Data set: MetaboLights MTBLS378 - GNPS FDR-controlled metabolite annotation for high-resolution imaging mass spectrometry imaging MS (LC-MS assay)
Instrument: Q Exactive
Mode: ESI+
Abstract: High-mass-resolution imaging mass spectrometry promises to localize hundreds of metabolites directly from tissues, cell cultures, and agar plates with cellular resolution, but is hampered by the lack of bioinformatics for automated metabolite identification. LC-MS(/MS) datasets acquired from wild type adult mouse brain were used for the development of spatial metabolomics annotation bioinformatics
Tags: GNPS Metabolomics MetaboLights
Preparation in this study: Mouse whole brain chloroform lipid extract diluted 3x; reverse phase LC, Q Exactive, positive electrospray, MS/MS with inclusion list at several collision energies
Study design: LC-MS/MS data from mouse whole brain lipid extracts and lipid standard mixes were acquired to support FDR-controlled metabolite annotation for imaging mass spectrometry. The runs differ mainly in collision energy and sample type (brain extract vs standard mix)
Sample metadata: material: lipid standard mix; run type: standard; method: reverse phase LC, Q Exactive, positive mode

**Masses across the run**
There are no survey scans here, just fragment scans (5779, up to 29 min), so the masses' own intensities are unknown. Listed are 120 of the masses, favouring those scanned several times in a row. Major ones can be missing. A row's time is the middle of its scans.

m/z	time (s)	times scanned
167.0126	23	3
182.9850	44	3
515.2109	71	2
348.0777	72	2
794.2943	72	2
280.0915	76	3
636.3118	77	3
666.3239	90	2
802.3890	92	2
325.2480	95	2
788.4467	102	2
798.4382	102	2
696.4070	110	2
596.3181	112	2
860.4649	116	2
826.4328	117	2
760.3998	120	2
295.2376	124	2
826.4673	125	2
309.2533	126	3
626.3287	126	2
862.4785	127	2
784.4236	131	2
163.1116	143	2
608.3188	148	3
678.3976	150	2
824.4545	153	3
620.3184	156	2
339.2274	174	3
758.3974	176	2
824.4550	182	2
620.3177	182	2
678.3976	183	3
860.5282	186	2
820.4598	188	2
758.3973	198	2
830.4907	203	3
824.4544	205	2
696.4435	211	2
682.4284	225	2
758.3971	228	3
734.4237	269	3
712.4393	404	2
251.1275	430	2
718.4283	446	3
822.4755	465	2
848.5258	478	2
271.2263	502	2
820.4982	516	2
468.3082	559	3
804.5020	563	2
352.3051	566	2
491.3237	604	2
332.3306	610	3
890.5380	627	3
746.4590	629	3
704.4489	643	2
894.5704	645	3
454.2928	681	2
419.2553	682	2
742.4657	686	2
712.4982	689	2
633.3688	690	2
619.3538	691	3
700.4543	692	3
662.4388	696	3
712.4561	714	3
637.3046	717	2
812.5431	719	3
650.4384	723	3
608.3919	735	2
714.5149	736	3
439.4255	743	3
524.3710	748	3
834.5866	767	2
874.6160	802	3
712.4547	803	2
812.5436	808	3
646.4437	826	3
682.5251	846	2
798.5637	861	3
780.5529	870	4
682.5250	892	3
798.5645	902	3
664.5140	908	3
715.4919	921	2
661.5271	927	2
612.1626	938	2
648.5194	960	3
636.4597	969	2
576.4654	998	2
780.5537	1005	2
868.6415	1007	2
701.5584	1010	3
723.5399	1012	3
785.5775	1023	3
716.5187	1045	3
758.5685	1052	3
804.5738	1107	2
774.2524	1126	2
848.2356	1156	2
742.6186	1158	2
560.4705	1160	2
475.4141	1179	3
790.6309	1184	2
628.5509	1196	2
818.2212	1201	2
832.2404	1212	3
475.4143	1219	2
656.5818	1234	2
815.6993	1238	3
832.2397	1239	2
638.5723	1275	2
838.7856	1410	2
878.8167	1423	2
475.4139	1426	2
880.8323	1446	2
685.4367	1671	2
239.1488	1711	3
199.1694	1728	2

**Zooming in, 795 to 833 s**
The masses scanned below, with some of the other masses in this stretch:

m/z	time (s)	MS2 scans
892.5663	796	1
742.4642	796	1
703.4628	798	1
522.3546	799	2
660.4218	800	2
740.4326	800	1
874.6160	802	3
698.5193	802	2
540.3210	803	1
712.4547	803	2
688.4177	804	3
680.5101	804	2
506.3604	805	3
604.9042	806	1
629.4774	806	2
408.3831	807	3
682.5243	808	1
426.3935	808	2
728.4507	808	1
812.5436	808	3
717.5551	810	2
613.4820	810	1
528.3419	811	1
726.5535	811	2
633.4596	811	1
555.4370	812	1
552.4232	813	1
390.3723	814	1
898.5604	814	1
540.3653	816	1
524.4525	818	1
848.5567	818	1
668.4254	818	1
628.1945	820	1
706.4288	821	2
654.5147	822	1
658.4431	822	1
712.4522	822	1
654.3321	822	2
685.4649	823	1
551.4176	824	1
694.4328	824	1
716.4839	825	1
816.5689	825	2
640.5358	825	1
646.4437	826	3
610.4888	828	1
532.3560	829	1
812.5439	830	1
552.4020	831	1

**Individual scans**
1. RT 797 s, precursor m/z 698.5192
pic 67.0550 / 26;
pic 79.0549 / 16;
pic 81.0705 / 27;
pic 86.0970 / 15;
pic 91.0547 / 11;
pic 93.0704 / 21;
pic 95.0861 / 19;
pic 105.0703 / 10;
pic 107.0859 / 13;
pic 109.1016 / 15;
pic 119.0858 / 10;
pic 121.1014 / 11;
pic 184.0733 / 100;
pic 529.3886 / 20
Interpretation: Low-mass fragments fit 121.1014 C9H13+, 119.0858 C9H11+, 109.1016 C8H13+, 107.0859 C8H11+, 105.0703 C8H9+, 95.0861 C7H11+, 93.0704 C7H9+, 91.0547 C7H7+, 86.0970 C5H12N+, 81.0705 C6H9+, 79.0549 C6H7+, 67.0550 C5H7+.

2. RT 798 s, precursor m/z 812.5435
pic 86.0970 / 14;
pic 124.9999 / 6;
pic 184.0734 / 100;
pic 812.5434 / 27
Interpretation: Composition C44H79NO10P+; not identified further. Likely class: Glycerophospholipids.
Assigned peaks:
  86.0970 C5H12N+
  812.5434 C44H79NO10P+ precursor

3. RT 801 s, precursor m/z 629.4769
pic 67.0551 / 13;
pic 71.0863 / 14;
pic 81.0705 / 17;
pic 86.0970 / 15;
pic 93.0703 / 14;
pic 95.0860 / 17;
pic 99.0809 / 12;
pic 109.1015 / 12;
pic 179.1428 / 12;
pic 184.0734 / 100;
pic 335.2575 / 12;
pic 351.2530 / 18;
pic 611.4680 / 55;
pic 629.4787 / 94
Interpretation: Neutral losses: H2O to 611.4680. Low-mass fragments fit 109.1015 C8H13+, 99.0809 C6H11O+, 95.0860 C7H11+, 93.0703 C7H9+, 86.0970 C5H12N+, 81.0705 C6H9+, 71.0863 C5H11+, 67.0551 C5H7+.

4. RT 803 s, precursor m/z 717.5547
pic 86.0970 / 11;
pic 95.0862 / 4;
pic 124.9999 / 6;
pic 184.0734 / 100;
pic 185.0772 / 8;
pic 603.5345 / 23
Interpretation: Ion formula probably C39H78N2O7P+.
Assigned peaks:
  86.0970 C5H12N+
  95.0862 C7H11+

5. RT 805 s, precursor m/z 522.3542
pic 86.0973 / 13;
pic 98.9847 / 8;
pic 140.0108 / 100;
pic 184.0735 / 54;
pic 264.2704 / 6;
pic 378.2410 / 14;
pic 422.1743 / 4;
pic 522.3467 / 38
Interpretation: Ion formula probably C26H53NO7P+.
Assigned peaks:
  86.0973 C5H12N+
  98.9847 H4O4P+
  140.0108 C2H7NO4P+
  264.2704 C18H34N+
  378.2410 C18H37NO5P+

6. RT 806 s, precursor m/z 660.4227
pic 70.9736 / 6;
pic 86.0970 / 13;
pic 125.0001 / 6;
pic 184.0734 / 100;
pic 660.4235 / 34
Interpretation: Tentatively the lipid PC 26:2;O2 (C34H64NO10P, [M+H-H2O]+).
Assigned peaks:
  86.0970 C5H12N+
  660.4235 C34H63NO9P+ precursor

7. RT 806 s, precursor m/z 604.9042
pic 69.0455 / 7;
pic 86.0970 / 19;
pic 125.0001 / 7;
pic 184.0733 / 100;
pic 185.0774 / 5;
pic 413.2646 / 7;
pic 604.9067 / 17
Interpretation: Low-mass fragments fit 86.0970 C5H12N+, 69.0455 C3H5N2+.

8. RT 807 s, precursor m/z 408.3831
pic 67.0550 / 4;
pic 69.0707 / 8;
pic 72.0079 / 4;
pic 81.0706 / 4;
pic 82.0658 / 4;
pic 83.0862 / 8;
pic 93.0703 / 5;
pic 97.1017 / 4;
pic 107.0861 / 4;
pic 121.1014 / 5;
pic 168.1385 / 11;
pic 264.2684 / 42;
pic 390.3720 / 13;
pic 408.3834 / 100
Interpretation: Composition C26H50NO2+; not identified further.

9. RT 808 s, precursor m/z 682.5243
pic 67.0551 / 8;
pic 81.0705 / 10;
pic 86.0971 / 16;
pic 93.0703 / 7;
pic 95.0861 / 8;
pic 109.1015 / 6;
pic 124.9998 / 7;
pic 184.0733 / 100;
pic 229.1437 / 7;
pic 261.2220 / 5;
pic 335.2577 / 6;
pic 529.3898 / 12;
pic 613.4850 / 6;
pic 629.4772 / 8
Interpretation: Low-mass fragments fit 109.1015 C8H13+, 95.0861 C7H11+, 93.0703 C7H9+, 86.0971 C5H12N+, 81.0705 C6H9+, 67.0551 C5H7+.

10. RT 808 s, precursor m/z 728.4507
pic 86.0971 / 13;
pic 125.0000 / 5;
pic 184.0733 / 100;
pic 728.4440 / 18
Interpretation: Tentatively the lipid PS 32:4 (C38H66NO10P, [M+H]+).
Assigned peaks:
  86.0971 C5H12N+

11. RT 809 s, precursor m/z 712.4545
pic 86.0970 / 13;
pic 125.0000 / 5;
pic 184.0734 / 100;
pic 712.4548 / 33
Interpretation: Composition C38H67NO9P+; not identified further.
Assigned peaks:
  86.0970 C5H12N+
  712.4548 C38H67NO9P+ precursor

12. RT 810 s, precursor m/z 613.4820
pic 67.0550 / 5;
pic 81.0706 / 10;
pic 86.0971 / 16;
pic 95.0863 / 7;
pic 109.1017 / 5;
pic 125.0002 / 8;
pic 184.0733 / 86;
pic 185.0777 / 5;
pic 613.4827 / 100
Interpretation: Low-mass fragments fit 109.1017 C8H13+, 95.0863 C7H11+, 86.0971 C5H12N+, 81.0706 C6H9+, 67.0550 C5H7+.

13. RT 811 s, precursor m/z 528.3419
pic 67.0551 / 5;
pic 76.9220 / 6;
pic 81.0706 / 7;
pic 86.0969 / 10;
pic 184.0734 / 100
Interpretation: Composition C26H52NNaO6P+; not identified further. This scan alone may not settle the call.
Assigned peaks:
  67.0551 C5H7+
  81.0706 C6H9+
  86.0969 C5H12N+

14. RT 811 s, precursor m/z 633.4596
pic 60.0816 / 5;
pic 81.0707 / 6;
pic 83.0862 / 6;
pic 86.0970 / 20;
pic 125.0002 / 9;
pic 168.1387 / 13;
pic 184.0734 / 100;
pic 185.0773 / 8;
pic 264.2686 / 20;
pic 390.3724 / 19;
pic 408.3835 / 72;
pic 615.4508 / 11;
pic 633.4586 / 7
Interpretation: Neutral losses: H2O to 615.4508. Low-mass fragments fit 86.0970 C5H12N+, 83.0862 C6H11+, 81.0707 C6H9+.

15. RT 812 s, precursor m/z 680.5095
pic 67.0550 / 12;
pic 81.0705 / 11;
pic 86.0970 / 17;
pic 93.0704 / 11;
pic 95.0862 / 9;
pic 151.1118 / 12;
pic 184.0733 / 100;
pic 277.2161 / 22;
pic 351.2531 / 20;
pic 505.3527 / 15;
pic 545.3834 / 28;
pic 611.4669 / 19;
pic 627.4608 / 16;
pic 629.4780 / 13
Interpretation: Low-mass fragments fit 95.0862 C7H11+, 93.0704 C7H9+, 86.0970 C5H12N+, 81.0705 C6H9+, 67.0550 C5H7+.

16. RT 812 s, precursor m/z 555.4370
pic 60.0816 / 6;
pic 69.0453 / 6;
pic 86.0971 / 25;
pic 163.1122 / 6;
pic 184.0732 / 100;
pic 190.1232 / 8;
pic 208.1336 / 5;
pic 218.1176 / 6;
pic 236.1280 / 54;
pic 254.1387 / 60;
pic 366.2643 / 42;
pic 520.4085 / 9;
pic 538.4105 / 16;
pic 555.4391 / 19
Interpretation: Low-mass fragments fit 163.1122 C11H15O+, 86.0971 C5H12N+, 69.0453 C3H5N2+, 60.0816 C3H10N+.

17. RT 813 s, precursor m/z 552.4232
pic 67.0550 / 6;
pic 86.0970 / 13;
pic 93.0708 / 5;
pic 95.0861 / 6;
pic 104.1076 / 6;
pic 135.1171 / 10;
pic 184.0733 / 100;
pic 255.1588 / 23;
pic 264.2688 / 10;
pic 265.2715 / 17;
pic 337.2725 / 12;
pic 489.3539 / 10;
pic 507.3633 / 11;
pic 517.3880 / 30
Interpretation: Neutral losses: H2O + NH3 to 517.3880. Low-mass fragments fit 135.1171 C10H15+, 104.1076 C5H14NO+, 95.0861 C7H11+, 93.0708 C7H9+, 86.0970 C5H12N+, 67.0550 C5H7+.

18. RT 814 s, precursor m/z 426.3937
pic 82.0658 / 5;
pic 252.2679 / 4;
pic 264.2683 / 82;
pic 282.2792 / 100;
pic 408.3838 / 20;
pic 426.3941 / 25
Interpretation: Composition C26H52NO3+; not identified further.
Assigned peaks:
  82.0658 C5H8N+
  282.2792 C18H36NO+
  408.3838 C26H50NO2+
  426.3941 C26H52NO3+ precursor

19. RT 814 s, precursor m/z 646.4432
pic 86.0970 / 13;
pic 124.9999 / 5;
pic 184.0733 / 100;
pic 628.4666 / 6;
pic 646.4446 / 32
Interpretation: Level 3: PC 26:2 | C34H64NO8P | [M+H]+.
Assigned peaks:
  86.0970 C5H12N+
  646.4446 C34H65NO8P+ precursor

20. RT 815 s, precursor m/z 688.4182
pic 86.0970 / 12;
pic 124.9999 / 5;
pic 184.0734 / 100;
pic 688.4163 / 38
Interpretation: Ion C35H63NO10P+, likely [M+H]+ of C35H62NO10P; structure open.
Assigned peaks:
  86.0970 C5H12N+
  688.4163 C35H63NO10P+ precursor

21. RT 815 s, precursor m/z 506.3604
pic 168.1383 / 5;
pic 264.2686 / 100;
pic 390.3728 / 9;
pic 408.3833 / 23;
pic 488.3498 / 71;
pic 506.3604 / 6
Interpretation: Composition C26H53NO6P+; not identified further.

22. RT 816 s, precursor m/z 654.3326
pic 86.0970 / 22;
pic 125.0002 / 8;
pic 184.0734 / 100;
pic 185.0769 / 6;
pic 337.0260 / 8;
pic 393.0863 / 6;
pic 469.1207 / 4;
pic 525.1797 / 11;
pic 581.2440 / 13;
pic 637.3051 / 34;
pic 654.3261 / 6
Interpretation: Ion formula probably C33H54NO8P2+.
Assigned peaks:
  337.0260 C11H15O8P2+
  393.0863 C15H23O8P2+
  469.1207 C21H27O8P2+
  581.2440 C29H43O8P2+

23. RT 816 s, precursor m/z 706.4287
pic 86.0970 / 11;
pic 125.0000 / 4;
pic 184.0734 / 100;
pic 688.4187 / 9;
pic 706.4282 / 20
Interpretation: Ion formula probably C35H65NO11P+.
Assigned peaks:
  86.0970 C5H12N+
  688.4187 C35H63NO10P+
  706.4282 C35H65NO11P+ precursor

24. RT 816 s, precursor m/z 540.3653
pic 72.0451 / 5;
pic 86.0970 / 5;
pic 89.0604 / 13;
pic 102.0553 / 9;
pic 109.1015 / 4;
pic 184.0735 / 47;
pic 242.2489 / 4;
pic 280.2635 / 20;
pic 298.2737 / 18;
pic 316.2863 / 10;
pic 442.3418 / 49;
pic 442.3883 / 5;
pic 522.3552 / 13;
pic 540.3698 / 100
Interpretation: Ion C26H55NO8P+, likely [M+H]+ of C26H54NO8P; structure open.

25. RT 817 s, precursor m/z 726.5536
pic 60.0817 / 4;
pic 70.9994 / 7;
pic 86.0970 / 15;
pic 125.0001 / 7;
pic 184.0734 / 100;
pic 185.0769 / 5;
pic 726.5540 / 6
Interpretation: Ion formula probably C40H77N3O6P+.
Assigned peaks:
  60.0817 C3H10N+
  86.0970 C5H12N+
  726.5540 C40H77N3O6P+ precursor

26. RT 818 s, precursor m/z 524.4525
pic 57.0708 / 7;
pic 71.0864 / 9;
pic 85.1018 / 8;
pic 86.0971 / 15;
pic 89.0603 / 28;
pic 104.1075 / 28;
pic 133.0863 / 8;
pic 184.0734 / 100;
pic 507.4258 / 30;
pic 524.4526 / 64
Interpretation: Ranked ion formulas (unconfirmed): C32H59N3NaO+, score 0.83. If right, neutral C32H59N3O, [M+Na]+. Under C32H59N3NaO+: fragment formulas: 104.1075 C5H14NO+, 86.0971 C5H12N+, 85.1018 C6H13+, 71.0864 C5H11+, 57.0708 C4H9+.

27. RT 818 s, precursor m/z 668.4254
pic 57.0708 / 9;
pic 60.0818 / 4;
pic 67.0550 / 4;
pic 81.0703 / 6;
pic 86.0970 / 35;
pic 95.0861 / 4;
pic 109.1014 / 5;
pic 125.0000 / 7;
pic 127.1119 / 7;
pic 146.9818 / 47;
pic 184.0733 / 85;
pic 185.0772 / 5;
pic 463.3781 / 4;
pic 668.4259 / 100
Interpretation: Ion formula probably C34H64NNaO8P+.
Assigned peaks:
  57.0708 C4H9+
  60.0818 C3H10N+
  67.0550 C5H7+
  81.0703 C6H9+
  86.0970 C5H12N+
  95.0861 C7H11+
  109.1014 C8H13+
  127.1119 C8H15O+
  146.9818 C2H5NaO4P+
  463.3781 C27H52NaO4+
  668.4259 C34H64NNaO8P+ precursor

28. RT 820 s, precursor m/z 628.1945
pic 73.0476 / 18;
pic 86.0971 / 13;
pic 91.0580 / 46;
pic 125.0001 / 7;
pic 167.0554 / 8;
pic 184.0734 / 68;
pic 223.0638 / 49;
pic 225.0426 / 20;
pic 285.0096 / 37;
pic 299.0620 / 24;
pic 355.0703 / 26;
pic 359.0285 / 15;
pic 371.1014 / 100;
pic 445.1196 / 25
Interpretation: Likely siloxane background ion.

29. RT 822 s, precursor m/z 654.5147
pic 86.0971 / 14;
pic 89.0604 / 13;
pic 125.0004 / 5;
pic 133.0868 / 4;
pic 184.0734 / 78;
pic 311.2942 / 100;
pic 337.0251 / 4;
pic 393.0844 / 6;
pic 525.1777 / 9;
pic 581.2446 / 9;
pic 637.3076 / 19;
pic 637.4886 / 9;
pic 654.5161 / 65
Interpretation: Low-mass fragments fit 89.0604 C4H9O2+, 86.0971 C5H12N+.

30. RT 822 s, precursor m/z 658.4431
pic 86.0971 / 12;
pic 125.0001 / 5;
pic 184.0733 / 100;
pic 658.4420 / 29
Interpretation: Ion formula probably C35H65NO8P+.
Assigned peaks:
  86.0971 C5H12N+
  658.4420 C35H65NO8P+ precursor

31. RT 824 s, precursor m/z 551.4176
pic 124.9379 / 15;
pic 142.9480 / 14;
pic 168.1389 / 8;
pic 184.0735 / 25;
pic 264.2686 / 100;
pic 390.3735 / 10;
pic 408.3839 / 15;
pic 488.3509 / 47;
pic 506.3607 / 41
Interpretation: Ion C28H60N2O6P+, likely [M+NH4]+ of C28H56NO6P; structure open.
Assigned peaks:
  168.1389 C10H18NO+
  264.2686 C18H34N+
  390.3735 C26H48NO+
  408.3839 C26H50NO2+
  488.3509 C26H51NO5P+
  506.3607 C26H53NO6P+
Chance of each structure for C28H56NO6P [M+NH4]+:
  0.10 CCCCCCCCCCCCCC=CC(O)C(COP(=O)(O)OCC)NC(=O)CCCCCCC (in silico)
  0.90 something else

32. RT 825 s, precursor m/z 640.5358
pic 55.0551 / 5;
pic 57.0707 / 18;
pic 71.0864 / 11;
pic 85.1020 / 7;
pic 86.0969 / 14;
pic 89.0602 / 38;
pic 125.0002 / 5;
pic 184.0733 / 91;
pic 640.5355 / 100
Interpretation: Low-mass fragments fit 89.0602 C4H9O2+, 86.0969 C5H12N+, 85.1020 C6H13+, 71.0864 C5H11+, 57.0707 C4H9+, 55.0551 C4H7+. Commonly read as 89.0602 (polyethylene glycol unit), though other structures fit.

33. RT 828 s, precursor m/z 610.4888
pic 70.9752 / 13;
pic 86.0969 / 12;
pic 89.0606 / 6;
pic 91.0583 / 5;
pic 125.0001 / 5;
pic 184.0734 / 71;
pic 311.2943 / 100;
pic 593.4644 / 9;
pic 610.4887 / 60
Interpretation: Low-mass fragments fit 89.0606 C4H9O2+, 86.0969 C5H12N+.

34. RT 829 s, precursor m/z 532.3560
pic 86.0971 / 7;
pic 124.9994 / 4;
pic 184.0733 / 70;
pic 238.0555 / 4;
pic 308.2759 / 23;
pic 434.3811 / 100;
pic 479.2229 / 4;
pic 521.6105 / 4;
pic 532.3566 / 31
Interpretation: Neutral losses: H3PO4 to 434.3811. Low-mass fragments fit 86.0971 C5H12N+.

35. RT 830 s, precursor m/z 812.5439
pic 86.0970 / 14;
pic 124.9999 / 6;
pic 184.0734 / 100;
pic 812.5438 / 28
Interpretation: Composition C44H79NO10P+; not identified further.
Assigned peaks:
  86.0970 C5H12N+
  812.5438 C44H79NO10P+ precursor

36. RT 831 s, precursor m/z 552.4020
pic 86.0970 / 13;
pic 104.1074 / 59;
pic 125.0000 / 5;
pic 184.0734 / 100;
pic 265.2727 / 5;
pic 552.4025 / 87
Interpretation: [M+H]+ of LPC 20:0, C28H58NO7P (rule-based lipid annotation). The spectrum gives chain length, not branching or attachment site.
Assigned peaks:
  86.0970 C5H12N+
  104.1074 C5H14NO+
  552.4025 C28H59NO7P+ precursor

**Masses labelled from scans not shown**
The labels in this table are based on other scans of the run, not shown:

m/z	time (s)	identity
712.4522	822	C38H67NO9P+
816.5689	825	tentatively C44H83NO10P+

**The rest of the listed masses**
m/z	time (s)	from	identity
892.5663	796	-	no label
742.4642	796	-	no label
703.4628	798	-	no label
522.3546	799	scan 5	tentatively C26H53NO7P+
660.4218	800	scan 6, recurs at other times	tentatively PC 26:2;O2, C34H64NO10P [M+H-H2O]+ (perhaps background, or a peak's tail)
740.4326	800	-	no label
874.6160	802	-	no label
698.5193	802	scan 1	no label
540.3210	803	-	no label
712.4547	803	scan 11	C38H67NO9P+
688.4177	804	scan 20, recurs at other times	probably C35H62NO10P [M+H]+ (perhaps background, or a peak's tail)
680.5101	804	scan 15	no label
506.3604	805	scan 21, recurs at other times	probably C26H53NO6P+ (perhaps background, or a peak's tail)
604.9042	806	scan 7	no label
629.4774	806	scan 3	no label
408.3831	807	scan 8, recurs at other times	probably C26H50NO2+ (perhaps background, or a peak's tail)
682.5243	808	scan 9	no label
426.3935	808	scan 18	C26H52NO3+
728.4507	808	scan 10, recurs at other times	tentatively PS 32:4, C38H66NO10P [M+H]+ (perhaps background, or a peak's tail)
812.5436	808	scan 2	C44H79NO10P+
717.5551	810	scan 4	tentatively C39H78N2O7P+
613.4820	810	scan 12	no label
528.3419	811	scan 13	probably C26H52NNaO6P+
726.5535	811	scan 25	tentatively C40H77N3O6P+
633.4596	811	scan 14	no label
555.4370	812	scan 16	no label
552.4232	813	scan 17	no label
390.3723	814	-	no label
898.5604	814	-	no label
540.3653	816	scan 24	probably C26H54NO8P [M+H]+
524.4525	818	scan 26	no label
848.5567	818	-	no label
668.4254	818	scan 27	tentatively C34H64NNaO8P+
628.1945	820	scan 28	probably a siloxane background ion
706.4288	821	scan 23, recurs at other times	tentatively C35H65NO11P+ (perhaps background, or a peak's tail)
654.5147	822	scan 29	no label
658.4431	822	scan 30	tentatively C35H65NO8P+
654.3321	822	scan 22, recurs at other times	tentatively C33H54NO8P2+ (perhaps background, or a peak's tail)
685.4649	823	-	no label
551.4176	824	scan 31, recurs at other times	probably C28H56NO6P [M+NH4]+ (perhaps background, or a peak's tail)
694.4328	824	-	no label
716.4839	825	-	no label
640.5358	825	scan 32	no label
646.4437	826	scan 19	PC 26:2, C34H64NO8P [M+H]+
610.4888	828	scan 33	no label
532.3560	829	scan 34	no label
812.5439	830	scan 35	C44H79NO10P+
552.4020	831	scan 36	LPC 20:0, C28H58NO7P [M+H]+